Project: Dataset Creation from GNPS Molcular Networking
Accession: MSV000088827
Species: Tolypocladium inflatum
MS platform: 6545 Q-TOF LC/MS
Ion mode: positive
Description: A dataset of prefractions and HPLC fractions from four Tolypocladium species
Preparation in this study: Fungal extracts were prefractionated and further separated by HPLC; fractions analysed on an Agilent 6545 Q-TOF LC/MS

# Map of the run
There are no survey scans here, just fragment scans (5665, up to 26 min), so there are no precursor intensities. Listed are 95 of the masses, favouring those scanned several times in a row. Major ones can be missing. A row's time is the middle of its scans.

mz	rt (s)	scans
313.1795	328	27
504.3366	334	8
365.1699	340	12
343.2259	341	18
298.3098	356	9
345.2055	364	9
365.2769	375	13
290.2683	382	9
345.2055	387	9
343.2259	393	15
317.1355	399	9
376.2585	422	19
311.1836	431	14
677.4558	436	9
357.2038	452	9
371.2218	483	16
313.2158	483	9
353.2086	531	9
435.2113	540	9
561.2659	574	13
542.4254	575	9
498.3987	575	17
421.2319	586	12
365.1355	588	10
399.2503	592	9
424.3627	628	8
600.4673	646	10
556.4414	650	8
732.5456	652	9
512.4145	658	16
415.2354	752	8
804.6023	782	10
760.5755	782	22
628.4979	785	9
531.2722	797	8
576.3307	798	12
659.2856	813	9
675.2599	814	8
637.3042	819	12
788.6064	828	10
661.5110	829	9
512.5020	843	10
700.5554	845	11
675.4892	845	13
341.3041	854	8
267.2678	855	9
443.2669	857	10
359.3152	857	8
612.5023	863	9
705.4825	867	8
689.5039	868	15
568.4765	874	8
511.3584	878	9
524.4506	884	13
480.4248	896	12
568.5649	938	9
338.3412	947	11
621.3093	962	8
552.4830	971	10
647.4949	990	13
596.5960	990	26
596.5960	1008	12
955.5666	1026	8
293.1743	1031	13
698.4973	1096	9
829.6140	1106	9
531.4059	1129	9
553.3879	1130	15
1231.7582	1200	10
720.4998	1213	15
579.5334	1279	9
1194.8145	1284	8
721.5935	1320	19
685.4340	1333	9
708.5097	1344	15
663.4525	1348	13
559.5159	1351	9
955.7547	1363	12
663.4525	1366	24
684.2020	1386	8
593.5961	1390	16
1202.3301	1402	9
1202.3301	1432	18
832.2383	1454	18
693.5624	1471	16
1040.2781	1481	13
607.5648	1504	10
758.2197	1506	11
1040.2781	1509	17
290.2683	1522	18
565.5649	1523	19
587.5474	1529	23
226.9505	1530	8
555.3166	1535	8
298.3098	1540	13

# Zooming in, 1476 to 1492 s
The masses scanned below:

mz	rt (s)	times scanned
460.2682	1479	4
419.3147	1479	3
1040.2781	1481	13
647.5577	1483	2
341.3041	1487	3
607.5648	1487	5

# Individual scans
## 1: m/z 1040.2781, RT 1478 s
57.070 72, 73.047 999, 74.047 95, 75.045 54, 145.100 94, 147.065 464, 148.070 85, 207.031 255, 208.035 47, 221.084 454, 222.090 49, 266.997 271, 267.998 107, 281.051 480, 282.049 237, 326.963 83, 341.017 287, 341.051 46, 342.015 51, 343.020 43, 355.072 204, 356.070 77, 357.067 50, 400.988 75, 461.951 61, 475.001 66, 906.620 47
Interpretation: By mass alone: 145.100 C11H13+, 75.045 C3H7O2+, 57.070 C4H9+. Formula: undetermined. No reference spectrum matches.

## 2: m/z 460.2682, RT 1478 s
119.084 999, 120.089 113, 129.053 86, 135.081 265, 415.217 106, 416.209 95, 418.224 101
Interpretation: Best ion formula, uncertain: C26H38NO6+. A better scan would help confirm this.

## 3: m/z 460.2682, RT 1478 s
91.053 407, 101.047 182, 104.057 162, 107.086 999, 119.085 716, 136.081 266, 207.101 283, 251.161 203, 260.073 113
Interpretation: Best ion formula, uncertain: C26H38NO6+. A better scan would help confirm this.
Peak assignments:
91.053: C7H7+
107.086: C8H11+
119.085: C9H11+
207.101: C12H15O3+

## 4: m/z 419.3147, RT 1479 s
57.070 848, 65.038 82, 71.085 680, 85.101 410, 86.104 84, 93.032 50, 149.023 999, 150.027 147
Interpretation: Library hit: Diisononyl phthalate; C26H42O4; [M+H]+; CC(C)CCCCCCOC(=O)c1ccccc1C(=O)OCCCCCCC(C)C. Could also be Maxacalcitol (C=C1C(=CC=C2CCCC3(C)C2CCC3C(C)OCCC(C)(C)O)CC(O)CC1O). Belongs to Benzenoids / Benzene and substituted derivatives.
Peak assignments:
57.070: C4H9+
65.038: C5H5+
71.085: C5H11+
85.101: C6H13+
149.023: C8H5O3+

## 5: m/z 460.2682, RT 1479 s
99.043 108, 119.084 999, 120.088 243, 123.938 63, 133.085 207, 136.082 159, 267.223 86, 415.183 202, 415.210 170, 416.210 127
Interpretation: Best ion formula, uncertain: C26H38NO6+. A better scan would help confirm this.

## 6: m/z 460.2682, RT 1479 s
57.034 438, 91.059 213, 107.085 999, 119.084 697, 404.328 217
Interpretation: Best ion formula, uncertain: C26H38NO6+. A better scan would help confirm this.
Peak assignments:
57.034: C3H5O+
107.085: C8H11+

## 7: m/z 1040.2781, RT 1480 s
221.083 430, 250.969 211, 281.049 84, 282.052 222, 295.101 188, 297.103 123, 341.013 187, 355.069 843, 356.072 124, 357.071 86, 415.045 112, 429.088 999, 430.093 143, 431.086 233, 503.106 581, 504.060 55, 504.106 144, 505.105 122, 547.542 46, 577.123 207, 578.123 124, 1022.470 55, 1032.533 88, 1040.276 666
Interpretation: Reads as siloxane background ion.

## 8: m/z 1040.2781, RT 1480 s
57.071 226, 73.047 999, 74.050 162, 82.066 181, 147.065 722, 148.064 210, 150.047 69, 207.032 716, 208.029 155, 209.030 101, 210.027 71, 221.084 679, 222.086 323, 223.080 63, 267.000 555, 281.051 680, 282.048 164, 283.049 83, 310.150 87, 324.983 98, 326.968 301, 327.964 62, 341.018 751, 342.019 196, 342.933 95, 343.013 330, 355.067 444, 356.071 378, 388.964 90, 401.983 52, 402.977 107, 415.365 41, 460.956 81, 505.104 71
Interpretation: By mass alone: 82.066 C5H8N+, 57.071 C4H9+. Formula: undetermined. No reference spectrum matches.

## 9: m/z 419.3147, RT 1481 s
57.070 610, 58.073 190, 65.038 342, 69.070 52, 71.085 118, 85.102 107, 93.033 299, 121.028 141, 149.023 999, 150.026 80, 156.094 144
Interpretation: Neutral formula C26H42O4 ([M+H]+); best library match Diisononyl phthalate, SMILES CC(C)CCCCCCOC(=O)c1ccccc1C(=O)OCCCCCCC(C)C. A positional isomer or stereoisomer could give the same spectrum. Belongs to Benzene and substituted derivatives.
Peak assignments:
57.070: C4H9+
65.038: C5H5+
71.085: C5H11+
93.033: C6H5O+
121.028: C7H5O2+
149.023: C8H5O3+

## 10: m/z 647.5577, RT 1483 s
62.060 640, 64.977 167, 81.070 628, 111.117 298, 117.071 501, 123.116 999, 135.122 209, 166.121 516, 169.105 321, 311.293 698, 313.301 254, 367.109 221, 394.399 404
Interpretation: By mass alone: 123.116 C9H15+, 111.117 C8H15+, 81.070 C6H9+, 62.060 C2H8NO+. Formula: undetermined. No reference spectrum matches.

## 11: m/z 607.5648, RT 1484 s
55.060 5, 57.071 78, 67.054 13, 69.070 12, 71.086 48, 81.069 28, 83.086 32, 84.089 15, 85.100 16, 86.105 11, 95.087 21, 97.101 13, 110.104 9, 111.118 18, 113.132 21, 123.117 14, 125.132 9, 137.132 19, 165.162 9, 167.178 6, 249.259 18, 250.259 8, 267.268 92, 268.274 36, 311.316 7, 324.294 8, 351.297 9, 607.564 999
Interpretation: C39H75O4+; most likely C39H76O5 as [M+H-H2O]+. No structure assigned.
Peak assignments:
57.071: C4H9+
67.054: C5H7+
69.070: C5H9+
71.086: C5H11+
81.069: C6H9+
83.086: C6H11+
97.101: C7H13+
111.118: C8H15+
113.132: C8H17+
123.117: C9H15+
125.132: C9H17+
137.132: C10H17+
167.178: C12H23+
267.268: C18H35O+
607.564: precursor

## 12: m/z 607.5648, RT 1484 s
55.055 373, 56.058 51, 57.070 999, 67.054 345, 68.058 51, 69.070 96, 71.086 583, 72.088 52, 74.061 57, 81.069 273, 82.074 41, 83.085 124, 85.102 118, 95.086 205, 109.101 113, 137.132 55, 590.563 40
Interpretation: The ion is C39H75O4+.
Peak assignments:
55.055: C4H7+
57.070: C4H9+
67.054: C5H7+
69.070: C5H9+
71.086: C5H11+
81.069: C6H9+
83.085: C6H11+
85.102: C6H13+
95.086: C7H11+
109.101: C8H13+
137.132: C10H17+

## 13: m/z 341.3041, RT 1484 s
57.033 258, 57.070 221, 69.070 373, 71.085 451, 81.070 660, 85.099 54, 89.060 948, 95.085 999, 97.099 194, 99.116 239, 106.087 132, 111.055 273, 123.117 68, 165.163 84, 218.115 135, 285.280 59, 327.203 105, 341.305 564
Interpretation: The ion is C21H41O3+. Likely class: Glycerolipids.
Peak assignments:
57.033: C3H5O+
57.070: C4H9+
69.070: C5H9+
71.085: C5H11+
81.070: C6H9+
95.085: C7H11+
99.116: C7H15+
123.117: C9H15+
165.163: C12H21+ (loss of C9H20O3)
285.280: C18H37O2+ (loss of C3H4O)
341.305: precursor

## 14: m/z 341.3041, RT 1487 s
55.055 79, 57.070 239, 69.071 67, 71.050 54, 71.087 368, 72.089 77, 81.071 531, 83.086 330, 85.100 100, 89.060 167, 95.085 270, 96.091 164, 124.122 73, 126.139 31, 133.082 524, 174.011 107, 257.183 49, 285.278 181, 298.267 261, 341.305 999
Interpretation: The ion is C21H41O3+.
Peak assignments:
57.070: C4H9+
71.050: C4H7O+
81.071: C6H9+
83.086: C6H11+
85.100: C6H13+
95.085: C7H11+
285.278: C18H37O2+ (loss of C3H4O)
341.305: precursor

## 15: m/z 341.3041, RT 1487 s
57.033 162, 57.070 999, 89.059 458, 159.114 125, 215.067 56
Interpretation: The ion is C21H41O3+.
Peak assignments:
57.033: C3H5O+
57.070: C4H9+

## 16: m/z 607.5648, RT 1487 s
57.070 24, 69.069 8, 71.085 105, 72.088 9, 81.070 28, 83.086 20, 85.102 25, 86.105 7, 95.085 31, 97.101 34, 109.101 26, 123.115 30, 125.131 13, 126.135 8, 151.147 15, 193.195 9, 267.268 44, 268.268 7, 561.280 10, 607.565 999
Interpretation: C39H75O4+; most likely C39H76O5 as [M+H-H2O]+. No structure assigned. Likely class: Glycerolipids.
Peak assignments:
57.070: C4H9+
71.085: C5H11+
81.070: C6H9+
83.086: C6H11+
85.102: C6H13+
95.085: C7H11+
97.101: C7H13+
109.101: C8H13+
151.147: C11H19+
193.195: C14H25+
267.268: C18H35O+
607.565: precursor

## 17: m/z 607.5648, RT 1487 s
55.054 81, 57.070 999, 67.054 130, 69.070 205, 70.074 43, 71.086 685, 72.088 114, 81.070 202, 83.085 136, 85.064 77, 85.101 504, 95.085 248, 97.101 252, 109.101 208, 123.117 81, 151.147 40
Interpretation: C39H75O4+; most likely C39H76O5 as [M+H-H2O]+. No structure assigned. Likely class: Glycerolipids.
Peak assignments:
55.054: C4H7+
57.070: C4H9+
67.054: C5H7+
69.070: C5H9+
71.086: C5H11+
81.070: C6H9+
83.085: C6H11+
85.064: C5H9O+
85.101: C6H13+
95.085: C7H11+
97.101: C7H13+
109.101: C8H13+
123.117: C9H15+

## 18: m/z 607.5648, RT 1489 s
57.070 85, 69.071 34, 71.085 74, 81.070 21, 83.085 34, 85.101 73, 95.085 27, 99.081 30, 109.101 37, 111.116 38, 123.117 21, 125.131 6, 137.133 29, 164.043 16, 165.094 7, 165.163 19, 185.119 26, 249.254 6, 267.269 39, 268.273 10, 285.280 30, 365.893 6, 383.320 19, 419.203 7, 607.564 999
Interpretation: C39H75O4+; most likely C39H76O5 as [M+H-H2O]+. No structure assigned. Likely class: Glycerolipids.
Peak assignments:
57.070: C4H9+
71.085: C5H11+
81.070: C6H9+
83.085: C6H11+
85.101: C6H13+
95.085: C7H11+
99.081: C6H11O+
109.101: C8H13+
111.116: C8H15+
123.117: C9H15+
137.133: C10H17+
165.163: C12H21+
267.269: C18H35O+
285.280: C18H37O2+
607.564: precursor

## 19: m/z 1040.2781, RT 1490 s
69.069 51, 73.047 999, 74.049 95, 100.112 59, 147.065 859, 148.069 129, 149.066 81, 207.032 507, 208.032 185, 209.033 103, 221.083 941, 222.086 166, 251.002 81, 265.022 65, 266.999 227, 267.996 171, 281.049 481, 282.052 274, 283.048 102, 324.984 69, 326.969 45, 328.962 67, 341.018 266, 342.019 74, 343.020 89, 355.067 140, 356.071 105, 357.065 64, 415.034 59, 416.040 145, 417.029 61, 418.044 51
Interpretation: By mass alone: 100.112 C6H14N+, 69.069 C5H9+. Formula: undetermined. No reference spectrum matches.

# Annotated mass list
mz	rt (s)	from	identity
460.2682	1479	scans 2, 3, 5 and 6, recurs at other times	tentatively C26H38NO6+ (perhaps background, or a peak's tail)
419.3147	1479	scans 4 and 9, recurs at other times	putatively Diisononyl phthalate or an isomer, C26H42O4 [M+H]+, usually a lab contaminant (perhaps background, or a peak's tail)
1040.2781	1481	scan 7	probably a siloxane background ion
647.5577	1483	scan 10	unknown
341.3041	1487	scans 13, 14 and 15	C21H41O3+
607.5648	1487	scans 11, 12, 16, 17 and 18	probably C39H76O5 [M+H-H2O]+